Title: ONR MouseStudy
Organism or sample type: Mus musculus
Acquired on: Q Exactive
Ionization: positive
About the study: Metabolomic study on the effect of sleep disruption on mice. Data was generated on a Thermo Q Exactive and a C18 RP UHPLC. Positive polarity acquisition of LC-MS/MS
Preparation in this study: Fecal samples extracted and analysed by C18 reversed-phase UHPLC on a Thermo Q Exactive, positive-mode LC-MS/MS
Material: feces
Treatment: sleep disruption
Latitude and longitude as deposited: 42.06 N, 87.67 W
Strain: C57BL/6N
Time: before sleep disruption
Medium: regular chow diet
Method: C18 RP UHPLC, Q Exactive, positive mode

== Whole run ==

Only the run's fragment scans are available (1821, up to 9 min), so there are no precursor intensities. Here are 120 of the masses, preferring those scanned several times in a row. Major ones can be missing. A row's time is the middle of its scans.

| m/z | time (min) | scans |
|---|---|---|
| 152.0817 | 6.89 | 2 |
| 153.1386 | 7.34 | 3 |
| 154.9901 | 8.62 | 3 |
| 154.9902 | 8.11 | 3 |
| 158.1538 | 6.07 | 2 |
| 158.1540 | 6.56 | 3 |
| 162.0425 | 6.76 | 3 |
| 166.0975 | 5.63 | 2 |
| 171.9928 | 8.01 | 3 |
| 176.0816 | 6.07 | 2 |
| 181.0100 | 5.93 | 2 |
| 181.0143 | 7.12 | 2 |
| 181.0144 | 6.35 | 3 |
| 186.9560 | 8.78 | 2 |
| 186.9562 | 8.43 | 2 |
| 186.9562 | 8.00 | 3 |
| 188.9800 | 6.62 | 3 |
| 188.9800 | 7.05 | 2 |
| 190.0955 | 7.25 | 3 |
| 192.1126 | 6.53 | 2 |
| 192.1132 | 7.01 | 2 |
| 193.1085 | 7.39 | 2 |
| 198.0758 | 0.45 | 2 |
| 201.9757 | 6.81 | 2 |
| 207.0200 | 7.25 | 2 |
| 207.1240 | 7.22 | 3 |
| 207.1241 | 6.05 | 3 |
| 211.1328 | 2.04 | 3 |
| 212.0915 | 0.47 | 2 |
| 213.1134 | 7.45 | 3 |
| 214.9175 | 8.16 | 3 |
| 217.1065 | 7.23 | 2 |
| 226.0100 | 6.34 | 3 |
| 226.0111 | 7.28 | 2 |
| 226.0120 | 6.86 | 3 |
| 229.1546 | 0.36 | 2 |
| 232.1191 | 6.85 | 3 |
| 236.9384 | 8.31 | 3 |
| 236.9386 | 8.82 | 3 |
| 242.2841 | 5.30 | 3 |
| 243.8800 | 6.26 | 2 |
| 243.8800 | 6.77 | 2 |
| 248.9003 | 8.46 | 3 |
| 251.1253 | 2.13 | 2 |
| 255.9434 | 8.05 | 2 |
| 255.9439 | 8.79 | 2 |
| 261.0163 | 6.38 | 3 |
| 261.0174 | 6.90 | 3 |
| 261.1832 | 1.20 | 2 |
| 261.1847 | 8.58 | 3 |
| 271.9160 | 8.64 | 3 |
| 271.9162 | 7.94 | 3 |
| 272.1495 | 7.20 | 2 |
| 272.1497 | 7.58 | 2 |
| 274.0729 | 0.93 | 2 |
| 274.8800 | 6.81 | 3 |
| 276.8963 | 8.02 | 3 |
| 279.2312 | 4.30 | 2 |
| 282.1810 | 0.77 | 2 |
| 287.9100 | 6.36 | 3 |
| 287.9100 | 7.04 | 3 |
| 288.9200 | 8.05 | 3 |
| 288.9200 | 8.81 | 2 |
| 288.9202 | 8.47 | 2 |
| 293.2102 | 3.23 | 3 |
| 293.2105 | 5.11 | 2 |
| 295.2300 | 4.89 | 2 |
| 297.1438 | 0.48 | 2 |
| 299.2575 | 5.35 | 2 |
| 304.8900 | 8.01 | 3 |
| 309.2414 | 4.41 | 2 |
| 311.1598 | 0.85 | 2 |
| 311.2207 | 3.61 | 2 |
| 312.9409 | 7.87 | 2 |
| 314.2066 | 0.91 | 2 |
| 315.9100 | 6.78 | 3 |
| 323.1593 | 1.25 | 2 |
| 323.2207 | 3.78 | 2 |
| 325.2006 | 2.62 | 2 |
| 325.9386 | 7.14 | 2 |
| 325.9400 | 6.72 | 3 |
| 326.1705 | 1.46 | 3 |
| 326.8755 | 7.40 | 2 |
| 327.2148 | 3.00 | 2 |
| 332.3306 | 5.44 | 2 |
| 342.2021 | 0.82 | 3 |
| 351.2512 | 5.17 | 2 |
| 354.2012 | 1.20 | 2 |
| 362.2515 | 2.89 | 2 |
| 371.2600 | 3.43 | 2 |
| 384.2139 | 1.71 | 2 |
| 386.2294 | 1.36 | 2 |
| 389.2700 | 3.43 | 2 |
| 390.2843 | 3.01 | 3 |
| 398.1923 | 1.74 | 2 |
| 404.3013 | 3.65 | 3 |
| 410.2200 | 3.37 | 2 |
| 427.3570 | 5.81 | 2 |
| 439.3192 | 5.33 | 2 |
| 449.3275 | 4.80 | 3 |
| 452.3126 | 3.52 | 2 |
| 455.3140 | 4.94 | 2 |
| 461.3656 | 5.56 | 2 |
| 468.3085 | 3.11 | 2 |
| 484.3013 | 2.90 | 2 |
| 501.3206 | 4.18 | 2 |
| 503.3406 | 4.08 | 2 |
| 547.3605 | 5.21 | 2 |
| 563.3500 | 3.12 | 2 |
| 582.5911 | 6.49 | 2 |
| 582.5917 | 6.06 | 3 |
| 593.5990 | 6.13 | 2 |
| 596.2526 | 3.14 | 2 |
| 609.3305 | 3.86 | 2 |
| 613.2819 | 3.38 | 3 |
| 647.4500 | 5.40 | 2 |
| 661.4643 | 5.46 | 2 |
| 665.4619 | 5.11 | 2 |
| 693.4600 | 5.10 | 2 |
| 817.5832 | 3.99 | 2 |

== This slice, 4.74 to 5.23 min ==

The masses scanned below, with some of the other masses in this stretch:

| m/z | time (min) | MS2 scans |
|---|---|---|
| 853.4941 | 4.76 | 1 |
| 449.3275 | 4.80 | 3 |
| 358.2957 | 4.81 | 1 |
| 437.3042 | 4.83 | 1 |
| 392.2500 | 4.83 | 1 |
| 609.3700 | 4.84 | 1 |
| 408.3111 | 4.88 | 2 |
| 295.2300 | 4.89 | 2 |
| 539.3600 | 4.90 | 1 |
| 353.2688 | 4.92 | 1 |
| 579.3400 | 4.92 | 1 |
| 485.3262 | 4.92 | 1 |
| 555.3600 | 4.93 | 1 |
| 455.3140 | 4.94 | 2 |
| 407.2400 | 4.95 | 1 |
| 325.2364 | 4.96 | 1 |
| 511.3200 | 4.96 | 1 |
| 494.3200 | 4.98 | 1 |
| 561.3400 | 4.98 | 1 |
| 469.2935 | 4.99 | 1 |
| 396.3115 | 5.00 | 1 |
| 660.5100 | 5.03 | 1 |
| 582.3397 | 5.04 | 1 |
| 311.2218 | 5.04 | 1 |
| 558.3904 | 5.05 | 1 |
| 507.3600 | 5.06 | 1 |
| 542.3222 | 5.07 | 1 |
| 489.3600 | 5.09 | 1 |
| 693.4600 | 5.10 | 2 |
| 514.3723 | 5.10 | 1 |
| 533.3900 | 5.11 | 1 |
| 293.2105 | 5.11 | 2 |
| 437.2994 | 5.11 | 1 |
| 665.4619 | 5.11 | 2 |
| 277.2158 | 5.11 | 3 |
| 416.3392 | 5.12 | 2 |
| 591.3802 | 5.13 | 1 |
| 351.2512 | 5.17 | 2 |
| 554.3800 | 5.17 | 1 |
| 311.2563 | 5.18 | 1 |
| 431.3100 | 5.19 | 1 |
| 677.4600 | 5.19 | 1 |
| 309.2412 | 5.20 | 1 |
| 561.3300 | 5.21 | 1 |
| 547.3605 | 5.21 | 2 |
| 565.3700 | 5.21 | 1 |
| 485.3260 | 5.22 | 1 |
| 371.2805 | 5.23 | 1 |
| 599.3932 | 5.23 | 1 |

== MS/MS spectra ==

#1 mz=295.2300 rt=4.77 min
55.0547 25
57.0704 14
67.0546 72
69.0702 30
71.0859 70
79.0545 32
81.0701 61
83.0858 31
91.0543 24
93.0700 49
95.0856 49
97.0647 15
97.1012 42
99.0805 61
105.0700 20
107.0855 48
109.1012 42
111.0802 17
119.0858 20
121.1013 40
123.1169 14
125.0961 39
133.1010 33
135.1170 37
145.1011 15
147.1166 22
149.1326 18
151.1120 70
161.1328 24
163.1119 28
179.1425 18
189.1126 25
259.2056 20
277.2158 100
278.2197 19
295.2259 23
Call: Small ions: 95.0856 C7H11+, 93.0700 C7H9+, 91.0543 C7H7+, 83.0858 C6H11+, 81.0701 C6H9+, 79.0545 C6H7+, 71.0859 C5H11+, 69.0702 C5H9+, 67.0546 C5H7+, 57.0704 C4H9+, 55.0547 C4H7+. No formula scored well. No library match.

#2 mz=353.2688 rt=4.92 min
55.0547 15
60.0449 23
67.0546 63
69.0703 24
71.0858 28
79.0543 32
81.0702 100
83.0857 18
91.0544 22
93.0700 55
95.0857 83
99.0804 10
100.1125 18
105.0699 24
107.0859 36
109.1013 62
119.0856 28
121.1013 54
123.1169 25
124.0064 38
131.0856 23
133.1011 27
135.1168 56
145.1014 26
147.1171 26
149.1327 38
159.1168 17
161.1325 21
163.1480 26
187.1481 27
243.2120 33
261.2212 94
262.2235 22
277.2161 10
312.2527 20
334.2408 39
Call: Tentatively the lipid MG 18:3 (C21H36O4, [M+H]+). (p = 0.56).
Fragment ions: 55.0547 C4H7+; 67.0546 C5H7+; 69.0703 C5H9+; 71.0858 C5H11+; 79.0543 C6H7+; 81.0702 C6H9+; 83.0857 C6H11+; 91.0544 C7H7+; 93.0700 C7H9+; 95.0857 C7H11+; 99.0804 C6H11O+; 105.0699 C8H9+; 107.0859 C8H11+; 109.1013 C8H13+; 119.0856 C9H11+; 123.1169 C9H15+; 131.0856 C10H11+; 133.1011 C10H13+; 135.1168 C10H15+; 145.1014 C11H13+; 147.1171 C11H15+; 149.1327 C11H17+; 159.1168 C12H15+; 161.1325 C12H17+; 163.1480 C12H19+; 187.1481 C14H19+; 243.2120 C18H27+; 261.2212 C18H29O+; 277.2161 C18H29O2+

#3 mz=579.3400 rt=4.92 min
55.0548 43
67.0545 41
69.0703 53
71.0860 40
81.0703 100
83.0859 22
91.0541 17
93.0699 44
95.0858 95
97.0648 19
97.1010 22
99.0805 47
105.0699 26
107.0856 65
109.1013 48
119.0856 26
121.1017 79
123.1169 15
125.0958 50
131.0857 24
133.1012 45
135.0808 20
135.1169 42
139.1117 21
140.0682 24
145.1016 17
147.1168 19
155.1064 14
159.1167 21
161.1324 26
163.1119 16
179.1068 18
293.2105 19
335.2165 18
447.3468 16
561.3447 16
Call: Small ions: 161.1324 C12H17+, 159.1167 C12H15+, 147.1168 C11H15+, 145.1016 C11H13+, 135.1169 C10H15+, 133.1012 C10H13+, 131.0857 C10H11+, 123.1169 C9H15+, 119.0856 C9H11+, 109.1013 C8H13+, 107.0856 C8H11+, 105.0699 C8H9+, 97.1010 C7H13+, 95.0858 C7H11+, 93.0699 C7H9+, 91.0541 C7H7+, 83.0859 C6H11+, 81.0703 C6H9+, 71.0860 C5H11+, 69.0703 C5H9+, 67.0545 C5H7+, 55.0548 C4H7+. No formula scored well. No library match.

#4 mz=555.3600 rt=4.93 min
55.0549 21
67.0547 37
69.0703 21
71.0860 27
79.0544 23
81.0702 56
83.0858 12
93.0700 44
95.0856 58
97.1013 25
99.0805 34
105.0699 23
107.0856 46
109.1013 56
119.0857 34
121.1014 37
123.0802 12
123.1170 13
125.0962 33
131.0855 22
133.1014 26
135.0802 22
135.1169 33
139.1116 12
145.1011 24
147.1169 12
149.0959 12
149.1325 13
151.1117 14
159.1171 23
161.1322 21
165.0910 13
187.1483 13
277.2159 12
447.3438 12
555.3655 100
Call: Small ions: 161.1322 C12H17+, 159.1171 C12H15+, 149.1325 C11H17+, 147.1169 C11H15+, 145.1011 C11H13+, 135.1169 C10H15+, 133.1014 C10H13+, 131.0855 C10H11+, 123.1170 C9H15+, 119.0857 C9H11+, 109.1013 C8H13+, 107.0856 C8H11+, 105.0699 C8H9+, 97.1013 C7H13+, 95.0856 C7H11+, 93.0700 C7H9+, 83.0858 C6H11+, 81.0702 C6H9+, 79.0544 C6H7+, 71.0860 C5H11+, 69.0703 C5H9+, 67.0547 C5H7+, 55.0549 C4H7+. No formula scored well. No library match.

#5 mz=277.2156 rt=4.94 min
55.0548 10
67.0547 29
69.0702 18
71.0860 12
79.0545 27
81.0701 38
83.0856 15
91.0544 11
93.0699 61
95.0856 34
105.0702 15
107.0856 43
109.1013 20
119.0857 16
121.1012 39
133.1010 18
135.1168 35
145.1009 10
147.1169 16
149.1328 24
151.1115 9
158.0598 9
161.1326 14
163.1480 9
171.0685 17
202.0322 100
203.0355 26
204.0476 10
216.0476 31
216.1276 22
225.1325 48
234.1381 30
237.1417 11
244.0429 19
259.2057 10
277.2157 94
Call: Ion formula C18H29O2+; adduct and structure open. (p = 1.00).
Fragment ions: 55.0548 C4H7+; 67.0547 C5H7+; 69.0702 C5H9+; 71.0860 C5H11+; 79.0545 C6H7+; 81.0701 C6H9+; 83.0856 C6H11+; 91.0544 C7H7+; 93.0699 C7H9+; 95.0856 C7H11+; 105.0702 C8H9+; 107.0856 C8H11+; 109.1013 C8H13+; 119.0857 C9H11+; 133.1010 C10H13+; 135.1168 C10H15+; 145.1009 C11H13+; 147.1169 C11H15+; 149.1328 C11H17+; 151.1115 C10H15O+; 161.1326 C12H17+; 163.1480 C12H19+; 259.2057 C18H27O+; 277.2157 precursor

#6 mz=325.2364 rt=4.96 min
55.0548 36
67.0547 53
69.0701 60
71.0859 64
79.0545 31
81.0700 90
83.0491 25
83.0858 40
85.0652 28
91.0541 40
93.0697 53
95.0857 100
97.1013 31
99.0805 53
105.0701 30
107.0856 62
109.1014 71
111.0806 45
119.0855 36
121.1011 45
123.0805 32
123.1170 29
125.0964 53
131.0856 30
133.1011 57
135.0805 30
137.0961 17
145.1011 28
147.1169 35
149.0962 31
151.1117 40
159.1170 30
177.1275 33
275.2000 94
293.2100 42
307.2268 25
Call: Ion formula C19H33O4+; adduct and structure open. (p = 1.00).
Fragment ions: 55.0548 C4H7+; 67.0547 C5H7+; 69.0701 C5H9+; 71.0859 C5H11+; 79.0545 C6H7+; 81.0700 C6H9+; 83.0491 C5H7O+; 83.0858 C6H11+; 85.0652 C5H9O+; 91.0541 C7H7+; 93.0697 C7H9+; 95.0857 C7H11+; 97.1013 C7H13+; 99.0805 C6H11O+; 105.0701 C8H9+; 107.0856 C8H11+; 109.1014 C8H13+; 111.0806 C7H11O+; 119.0855 C9H11+; 123.0805 C8H11O+; 123.1170 C9H15+; 125.0964 C8H13O+; 131.0856 C10H11+; 133.1011 C10H13+; 135.0805 C9H11O+; 137.0961 C9H13O+; 145.1011 C11H13+; 147.1169 C11H15+; 149.0962 C10H13O+; 151.1117 C10H15O+; 159.1170 C12H15+; 177.1275 C12H17O+; 275.2000 C18H27O2+; 293.2100 C18H29O3+; 307.2268 C19H31O3+

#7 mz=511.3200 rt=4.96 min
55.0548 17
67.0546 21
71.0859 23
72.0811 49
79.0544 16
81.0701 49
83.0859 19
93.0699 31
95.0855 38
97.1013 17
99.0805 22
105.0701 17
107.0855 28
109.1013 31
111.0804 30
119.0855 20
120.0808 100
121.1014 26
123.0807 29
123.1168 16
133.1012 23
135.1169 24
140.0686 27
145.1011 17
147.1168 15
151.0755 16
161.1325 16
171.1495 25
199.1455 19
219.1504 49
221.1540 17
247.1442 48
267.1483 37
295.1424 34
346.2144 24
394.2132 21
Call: Small ions: 161.1325 C12H17+, 147.1168 C11H15+, 145.1011 C11H13+, 135.1169 C10H15+, 133.1012 C10H13+, 123.1168 C9H15+, 120.0808 C8H10N+, 119.0855 C9H11+, 109.1013 C8H13+, 107.0855 C8H11+, 105.0701 C8H9+, 97.1013 C7H13+, 95.0855 C7H11+, 93.0699 C7H9+, 83.0859 C6H11+, 81.0701 C6H9+, 79.0544 C6H7+, 72.0811 C4H10N+, 71.0859 C5H11+, 67.0546 C5H7+, 55.0548 C4H7+. Formula candidates: C27H47N2O5S+ 0.32. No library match.

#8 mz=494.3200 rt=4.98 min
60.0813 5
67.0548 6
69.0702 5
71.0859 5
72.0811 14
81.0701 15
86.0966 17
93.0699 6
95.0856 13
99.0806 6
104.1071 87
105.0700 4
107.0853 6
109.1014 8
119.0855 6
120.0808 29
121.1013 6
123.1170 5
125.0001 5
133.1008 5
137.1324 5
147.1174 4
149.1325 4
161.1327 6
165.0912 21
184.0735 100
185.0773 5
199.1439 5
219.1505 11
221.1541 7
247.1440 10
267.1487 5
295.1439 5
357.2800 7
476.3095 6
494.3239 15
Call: Small ions: 161.1327 C12H17+, 133.1008 C10H13+, 120.0808 C8H10N+, 119.0855 C9H11+, 109.1014 C8H13+, 107.0853 C8H11+, 104.1071 C5H14NO+, 95.0856 C7H11+, 93.0699 C7H9+, 86.0966 C5H12N+, 81.0701 C6H9+, 72.0811 C4H10N+, 69.0702 C5H9+, 67.0548 C5H7+. Formula candidates: C26H44N3O6+ 0.18. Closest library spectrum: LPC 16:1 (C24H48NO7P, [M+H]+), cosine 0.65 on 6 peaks; too weak to name it.

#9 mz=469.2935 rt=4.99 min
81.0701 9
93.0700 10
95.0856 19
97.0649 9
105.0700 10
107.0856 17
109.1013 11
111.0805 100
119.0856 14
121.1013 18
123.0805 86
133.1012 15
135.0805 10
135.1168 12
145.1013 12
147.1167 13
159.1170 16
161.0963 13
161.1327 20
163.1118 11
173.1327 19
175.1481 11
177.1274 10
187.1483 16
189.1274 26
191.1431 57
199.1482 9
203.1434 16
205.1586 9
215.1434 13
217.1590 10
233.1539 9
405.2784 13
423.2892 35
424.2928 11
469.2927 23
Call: Likely formula C29H40O5 ([M+H]+, ion C29H41O5+). (p = 0.71).
Fragment ions: 81.0701 C6H9+; 93.0700 C7H9+; 95.0856 C7H11+; 97.0649 C6H9O+; 105.0700 C8H9+; 107.0856 C8H11+; 109.1013 C8H13+; 111.0805 C7H11O+; 119.0856 C9H11+; 123.0805 C8H11O+; 133.1012 C10H13+; 135.0805 C9H11O+; 135.1168 C10H15+; 145.1013 C11H13+; 147.1167 C11H15+; 159.1170 C12H15+; 161.0963 C11H13O+; 161.1327 C12H17+; 163.1118 C11H15O+; 173.1327 C13H17+; 175.1481 C13H19+; 177.1274 C12H17O+; 187.1483 C14H19+; 189.1274 C13H17O+; 191.1431 C13H19O+; 199.1482 C15H19+; 203.1434 C14H19O+; 205.1586 C14H21O+; 215.1434 C15H19O+; 217.1590 C15H21O+; 233.1539 C15H21O2+; 405.2784 C28H37O2+; 423.2892 C28H39O3+; 469.2927 precursor

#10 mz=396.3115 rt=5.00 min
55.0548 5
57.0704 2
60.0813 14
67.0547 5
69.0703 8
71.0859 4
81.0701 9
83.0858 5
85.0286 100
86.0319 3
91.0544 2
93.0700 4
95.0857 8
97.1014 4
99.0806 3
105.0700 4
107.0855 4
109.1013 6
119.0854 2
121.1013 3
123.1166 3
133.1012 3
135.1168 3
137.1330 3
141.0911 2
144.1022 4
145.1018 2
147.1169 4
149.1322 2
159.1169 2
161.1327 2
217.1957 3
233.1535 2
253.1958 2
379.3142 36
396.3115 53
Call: Ion formula C23H42NO4+; adduct and structure open. (p = 1.00). Class: Fatty Acyls.
Fragment ions: 55.0548 C4H7+; 60.0813 C3H10N+; 67.0547 C5H7+; 69.0703 C5H9+; 71.0859 C5H11+; 81.0701 C6H9+; 83.0858 C6H11+; 85.0286 C4H5O2+; 95.0857 C7H11+; 97.1014 C7H13+; 109.1013 C8H13+; 144.1022 C7H14NO2+; 396.3115 precursor

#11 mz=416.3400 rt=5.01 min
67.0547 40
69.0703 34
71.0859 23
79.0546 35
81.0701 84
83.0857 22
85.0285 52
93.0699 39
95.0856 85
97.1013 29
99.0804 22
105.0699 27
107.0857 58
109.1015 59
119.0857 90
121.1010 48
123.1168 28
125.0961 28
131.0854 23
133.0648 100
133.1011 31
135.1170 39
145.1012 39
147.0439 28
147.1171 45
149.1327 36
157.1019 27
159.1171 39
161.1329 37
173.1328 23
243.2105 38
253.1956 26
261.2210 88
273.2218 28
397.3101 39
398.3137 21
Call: Ion formula probably C23H46NO5+. (p = 0.59).
Fragment ions: 67.0547 C5H7+; 69.0703 C5H9+; 71.0859 C5H11+; 79.0546 C6H7+; 81.0701 C6H9+; 83.0857 C6H11+; 85.0285 C4H5O2+; 93.0699 C7H9+; 95.0856 C7H11+; 97.1013 C7H13+; 99.0804 C6H11O+; 105.0699 C8H9+; 107.0857 C8H11+; 109.1015 C8H13+; 119.0857 C9H11+; 123.1168 C9H15+; 125.0961 C8H13O+; 131.0854 C10H11+; 133.0648 C9H9O+; 133.1011 C10H13+; 135.1170 C10H15+; 145.1012 C11H13+; 147.0439 C9H7O2+; 147.1171 C11H15+; 149.1327 C11H17+; 157.1019 C12H13+; 159.1171 C12H15+; 161.1329 C12H17+; 173.1328 C13H17+

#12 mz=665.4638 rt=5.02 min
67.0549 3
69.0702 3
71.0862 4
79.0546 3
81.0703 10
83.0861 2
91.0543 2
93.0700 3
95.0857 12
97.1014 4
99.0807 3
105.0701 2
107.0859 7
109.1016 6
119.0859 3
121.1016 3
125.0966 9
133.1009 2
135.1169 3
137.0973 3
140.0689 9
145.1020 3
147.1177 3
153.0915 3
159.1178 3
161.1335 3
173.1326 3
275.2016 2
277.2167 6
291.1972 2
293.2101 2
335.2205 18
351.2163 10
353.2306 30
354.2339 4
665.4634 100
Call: Ion formula probably C36H66NaO9+. A better scan would help confirm this. (p = 0.69).
Fragment ions: 67.0549 C5H7+; 69.0702 C5H9+; 71.0862 C5H11+; 79.0546 C6H7+; 81.0703 C6H9+; 83.0861 C6H11+; 91.0543 C7H7+; 93.0700 C7H9+; 95.0857 C7H11+; 97.1014 C7H13+; 99.0807 C6H11O+; 105.0701 C8H9+; 107.0859 C8H11+; 109.1016 C8H13+; 119.0859 C9H11+; 125.0966 C8H13O+; 133.1009 C10H13+; 135.1169 C10H15+; 145.1020 C11H13+; 147.1177 C11H15+; 153.0915 C9H13O2+; 159.1178 C12H15+; 161.1335 C12H17+; 173.1326 C13H17+; 275.2016 C18H27O2+; 277.2167 C18H29O2+; 291.1972 C18H27O3+; 665.4634 precursor

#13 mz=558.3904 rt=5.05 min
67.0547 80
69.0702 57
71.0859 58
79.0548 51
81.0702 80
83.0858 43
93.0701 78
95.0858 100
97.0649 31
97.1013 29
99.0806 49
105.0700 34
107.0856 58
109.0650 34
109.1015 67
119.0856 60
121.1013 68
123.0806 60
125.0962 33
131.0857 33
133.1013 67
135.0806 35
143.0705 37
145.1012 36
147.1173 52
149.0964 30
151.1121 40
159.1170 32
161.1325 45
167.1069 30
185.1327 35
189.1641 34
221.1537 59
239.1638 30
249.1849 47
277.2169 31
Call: Small ions: 161.1325 C12H17+, 159.1170 C12H15+, 147.1173 C11H15+, 145.1012 C11H13+, 133.1013 C10H13+, 131.0857 C10H11+, 119.0856 C9H11+, 109.1015 C8H13+, 107.0856 C8H11+, 105.0700 C8H9+, 97.1013 C7H13+, 95.0858 C7H11+, 93.0701 C7H9+, 83.0858 C6H11+, 81.0702 C6H9+, 79.0548 C6H7+, 71.0859 C5H11+, 69.0702 C5H9+, 67.0547 C5H7+. Formula candidates: C30H57NO6P+ 0.42; C32H52N3O5+ 0.08. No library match.

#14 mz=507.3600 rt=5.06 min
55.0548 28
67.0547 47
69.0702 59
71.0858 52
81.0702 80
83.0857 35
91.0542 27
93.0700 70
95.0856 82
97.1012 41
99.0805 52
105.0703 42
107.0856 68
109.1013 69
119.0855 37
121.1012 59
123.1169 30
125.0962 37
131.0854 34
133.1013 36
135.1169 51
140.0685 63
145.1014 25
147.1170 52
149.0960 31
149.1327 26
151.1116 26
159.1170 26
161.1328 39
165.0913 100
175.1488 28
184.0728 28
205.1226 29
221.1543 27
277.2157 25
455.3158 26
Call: Small ions: 161.1328 C12H17+, 159.1170 C12H15+, 149.1327 C11H17+, 147.1170 C11H15+, 145.1014 C11H13+, 135.1169 C10H15+, 133.1013 C10H13+, 131.0854 C10H11+, 123.1169 C9H15+, 119.0855 C9H11+, 109.1013 C8H13+, 107.0856 C8H11+, 105.0703 C8H9+, 97.1012 C7H13+, 95.0856 C7H11+, 93.0700 C7H9+, 91.0542 C7H7+, 83.0857 C6H11+, 81.0702 C6H9+, 71.0858 C5H11+, 69.0702 C5H9+, 67.0547 C5H7+, 55.0548 C4H7+. No formula scored well. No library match.

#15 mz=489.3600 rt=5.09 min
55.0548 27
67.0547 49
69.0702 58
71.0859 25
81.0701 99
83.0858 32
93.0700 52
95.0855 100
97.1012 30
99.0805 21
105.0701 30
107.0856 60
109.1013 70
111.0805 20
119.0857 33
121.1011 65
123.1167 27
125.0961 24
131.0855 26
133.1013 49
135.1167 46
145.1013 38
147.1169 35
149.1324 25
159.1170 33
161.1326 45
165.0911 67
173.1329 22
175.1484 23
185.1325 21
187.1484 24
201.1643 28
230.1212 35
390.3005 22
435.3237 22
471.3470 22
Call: Level 3: related to the [M+H]+ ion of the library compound, CC(=CCCC(C)C1CCC2(C)C3=CCC4C(C)(C)C(=O)CCC4(C)C3CCC12C)C(=O)O, with +H2O2 (+34.0055 Da). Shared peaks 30, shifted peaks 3. So [M+H]+ of C30H48O5. The formula is firmer than the structure.
Fragment ions: 55.0548 C4H7+; 67.0547 C5H7+; 69.0702 C5H9+; 81.0701 C6H9+; 83.0858 C6H11+; 93.0700 C7H9+; 95.0855 C7H11+; 105.0701 C8H9+; 107.0856 C8H11+; 109.1013 C8H13+; 111.0805 C7H11O+; 119.0857 C9H11+; 123.1167 C9H15+; 131.0855 C10H11+; 133.1013 C10H13+; 135.1167 C10H15+; 145.1013 C11H13+; 147.1169 C11H15+; 149.1324 C11H17+; 159.1170 C12H15+; 161.1326 C12H17+; 165.0911 C10H13O2+; 173.1329 C13H17+; 175.1484 C13H19+; 187.1484 C14H19+; 201.1643 C15H21+; 471.3470 C30H47O4+

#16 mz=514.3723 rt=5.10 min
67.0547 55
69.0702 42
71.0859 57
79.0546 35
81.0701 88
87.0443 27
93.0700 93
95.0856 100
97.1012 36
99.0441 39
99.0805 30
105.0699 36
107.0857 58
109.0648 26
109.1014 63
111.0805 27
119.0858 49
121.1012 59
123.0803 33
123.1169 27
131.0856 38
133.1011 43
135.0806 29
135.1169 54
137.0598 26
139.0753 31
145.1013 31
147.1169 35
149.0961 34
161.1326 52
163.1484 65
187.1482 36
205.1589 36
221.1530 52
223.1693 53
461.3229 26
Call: Ion formula probably C28H52NO7+. Another ion of the same compound would help confirm this. (p = 0.53).
Fragment ions: 67.0547 C5H7+; 69.0702 C5H9+; 71.0859 C5H11+; 79.0546 C6H7+; 81.0701 C6H9+; 87.0443 C4H7O2+; 93.0700 C7H9+; 95.0856 C7H11+; 97.1012 C7H13+; 99.0441 C5H7O2+; 99.0805 C6H11O+; 105.0699 C8H9+; 107.0857 C8H11+; 109.0648 C7H9O+; 109.1014 C8H13+; 111.0805 C7H11O+; 119.0858 C9H11+; 123.0803 C8H11O+; 123.1169 C9H15+; 131.0856 C10H11+; 133.1011 C10H13+; 135.0806 C9H11O+; 135.1169 C10H15+; 137.0598 C8H9O2+; 139.0753 C8H11O2+; 145.1013 C11H13+; 147.1169 C11H15+; 149.0961 C10H13O+; 161.1326 C12H17+; 163.1484 C12H19+; 187.1482 C14H19+; 205.1589 C14H21O+; 221.1530 C14H21O2+; 223.1693 C14H23O2+

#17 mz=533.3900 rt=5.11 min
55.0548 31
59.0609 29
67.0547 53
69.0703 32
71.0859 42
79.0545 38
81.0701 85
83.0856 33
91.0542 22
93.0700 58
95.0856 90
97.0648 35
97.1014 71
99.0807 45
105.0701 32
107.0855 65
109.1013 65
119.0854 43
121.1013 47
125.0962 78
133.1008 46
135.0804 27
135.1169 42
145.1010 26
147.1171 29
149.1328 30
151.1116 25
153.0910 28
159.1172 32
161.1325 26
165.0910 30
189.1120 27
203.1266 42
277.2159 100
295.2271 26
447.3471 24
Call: Small ions: 161.1325 C12H17+, 159.1172 C12H15+, 149.1328 C11H17+, 147.1171 C11H15+, 145.1010 C11H13+, 135.1169 C10H15+, 133.1008 C10H13+, 119.0854 C9H11+, 109.1013 C8H13+, 107.0855 C8H11+, 105.0701 C8H9+, 97.1014 C7H13+, 95.0856 C7H11+, 93.0700 C7H9+, 91.0542 C7H7+, 83.0856 C6H11+, 81.0701 C6H9+, 79.0545 C6H7+, 71.0859 C5H11+, 69.0703 C5H9+, 67.0547 C5H7+, 59.0609 C2H7N2+, 55.0548 C4H7+. No formula scored well. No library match.

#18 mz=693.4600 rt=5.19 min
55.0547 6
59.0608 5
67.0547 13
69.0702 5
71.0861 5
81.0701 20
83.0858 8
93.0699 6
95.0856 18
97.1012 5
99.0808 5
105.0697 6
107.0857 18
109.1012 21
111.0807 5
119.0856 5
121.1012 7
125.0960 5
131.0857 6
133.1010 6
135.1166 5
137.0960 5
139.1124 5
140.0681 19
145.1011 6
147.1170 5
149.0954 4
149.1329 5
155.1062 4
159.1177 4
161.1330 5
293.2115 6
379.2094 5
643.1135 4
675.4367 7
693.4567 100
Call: Small ions: 161.1330 C12H17+, 159.1177 C12H15+, 149.1329 C11H17+, 147.1170 C11H15+, 145.1011 C11H13+, 139.1124 C9H15O+, 135.1166 C10H15+, 133.1010 C10H13+, 131.0857 C10H11+, 119.0856 C9H11+, 109.1012 C8H13+, 107.0857 C8H11+, 105.0697 C8H9+, 97.1012 C7H13+, 95.0856 C7H11+, 93.0699 C7H9+, 83.0858 C6H11+, 81.0701 C6H9+, 71.0861 C5H11+, 69.0702 C5H9+, 67.0547 C5H7+, 59.0608 C2H7N2+, 55.0547 C4H7+. No formula scored well. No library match.

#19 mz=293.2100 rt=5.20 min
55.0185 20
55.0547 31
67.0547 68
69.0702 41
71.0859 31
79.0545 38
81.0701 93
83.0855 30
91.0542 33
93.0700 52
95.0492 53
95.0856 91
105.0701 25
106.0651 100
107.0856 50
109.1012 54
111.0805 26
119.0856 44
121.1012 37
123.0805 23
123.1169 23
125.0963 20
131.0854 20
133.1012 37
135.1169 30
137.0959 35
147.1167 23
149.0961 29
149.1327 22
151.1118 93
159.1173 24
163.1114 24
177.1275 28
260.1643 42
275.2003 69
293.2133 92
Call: Ion formula C18H29O3+; adduct and structure open. (p = 1.00).
Fragment ions: 55.0185 C3H3O+; 55.0547 C4H7+; 67.0547 C5H7+; 69.0702 C5H9+; 71.0859 C5H11+; 79.0545 C6H7+; 81.0701 C6H9+; 83.0855 C6H11+; 91.0542 C7H7+; 93.0700 C7H9+; 95.0492 C6H7O+; 95.0856 C7H11+; 105.0701 C8H9+; 107.0856 C8H11+; 109.1012 C8H13+; 111.0805 C7H11O+; 119.0856 C9H11+; 123.0805 C8H11O+; 123.1169 C9H15+; 125.0963 C8H13O+; 131.0854 C10H11+; 133.1012 C10H13+; 135.1169 C10H15+; 137.0959 C9H13O+; 147.1167 C11H15+; 149.0961 C10H13O+; 149.1327 C11H17+; 151.1118 C10H15O+; 159.1173 C12H15+; 163.1114 C11H15O+; 177.1275 C12H17O+; 275.2003 C18H27O2+; 293.2133 precursor

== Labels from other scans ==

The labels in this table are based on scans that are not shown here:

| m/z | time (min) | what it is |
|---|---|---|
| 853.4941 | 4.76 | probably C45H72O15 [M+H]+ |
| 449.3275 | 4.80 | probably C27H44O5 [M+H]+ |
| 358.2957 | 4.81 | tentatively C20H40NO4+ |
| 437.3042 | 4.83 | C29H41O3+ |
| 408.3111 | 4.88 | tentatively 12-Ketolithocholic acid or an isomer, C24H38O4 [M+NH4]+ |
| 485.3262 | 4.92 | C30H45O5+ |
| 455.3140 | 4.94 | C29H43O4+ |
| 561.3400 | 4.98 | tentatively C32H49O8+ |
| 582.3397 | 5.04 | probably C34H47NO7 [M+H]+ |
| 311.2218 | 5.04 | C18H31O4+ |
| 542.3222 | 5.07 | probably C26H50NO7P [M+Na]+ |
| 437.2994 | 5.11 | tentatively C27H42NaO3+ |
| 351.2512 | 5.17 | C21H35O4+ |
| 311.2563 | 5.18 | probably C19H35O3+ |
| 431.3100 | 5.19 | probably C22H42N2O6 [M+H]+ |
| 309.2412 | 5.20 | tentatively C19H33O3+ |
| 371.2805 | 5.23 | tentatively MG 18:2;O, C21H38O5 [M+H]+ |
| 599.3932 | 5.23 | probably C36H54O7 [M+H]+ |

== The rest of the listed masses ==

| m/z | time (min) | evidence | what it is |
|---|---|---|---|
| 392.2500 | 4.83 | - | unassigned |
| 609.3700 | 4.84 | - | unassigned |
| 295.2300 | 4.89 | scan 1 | unassigned |
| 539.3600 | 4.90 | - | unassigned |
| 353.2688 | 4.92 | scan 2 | tentatively MG 18:3, C21H36O4 [M+H]+ |
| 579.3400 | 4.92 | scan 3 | unassigned |
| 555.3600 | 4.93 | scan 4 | unassigned |
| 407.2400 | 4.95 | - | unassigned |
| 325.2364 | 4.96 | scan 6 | C19H33O4+ |
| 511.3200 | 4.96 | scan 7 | unassigned |
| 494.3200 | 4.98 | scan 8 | unassigned |
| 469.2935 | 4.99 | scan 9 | probably C29H40O5 [M+H]+ |
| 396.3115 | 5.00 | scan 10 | C23H42NO4+ |
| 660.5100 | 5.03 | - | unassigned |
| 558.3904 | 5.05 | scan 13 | unassigned |
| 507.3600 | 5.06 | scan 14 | unassigned |
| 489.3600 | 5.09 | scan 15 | probably C30H48O5 [M+H]+ |
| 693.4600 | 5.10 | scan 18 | unassigned |
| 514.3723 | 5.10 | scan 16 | tentatively C28H52NO7+ |
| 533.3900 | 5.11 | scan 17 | unassigned |
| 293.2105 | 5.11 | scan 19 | C18H29O3+ |
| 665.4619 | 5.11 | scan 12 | tentatively C36H66NaO9+ |
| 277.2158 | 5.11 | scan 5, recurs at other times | C18H29O2+ (perhaps background, or a peak's tail) |
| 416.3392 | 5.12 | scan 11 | tentatively C23H46NO5+ |
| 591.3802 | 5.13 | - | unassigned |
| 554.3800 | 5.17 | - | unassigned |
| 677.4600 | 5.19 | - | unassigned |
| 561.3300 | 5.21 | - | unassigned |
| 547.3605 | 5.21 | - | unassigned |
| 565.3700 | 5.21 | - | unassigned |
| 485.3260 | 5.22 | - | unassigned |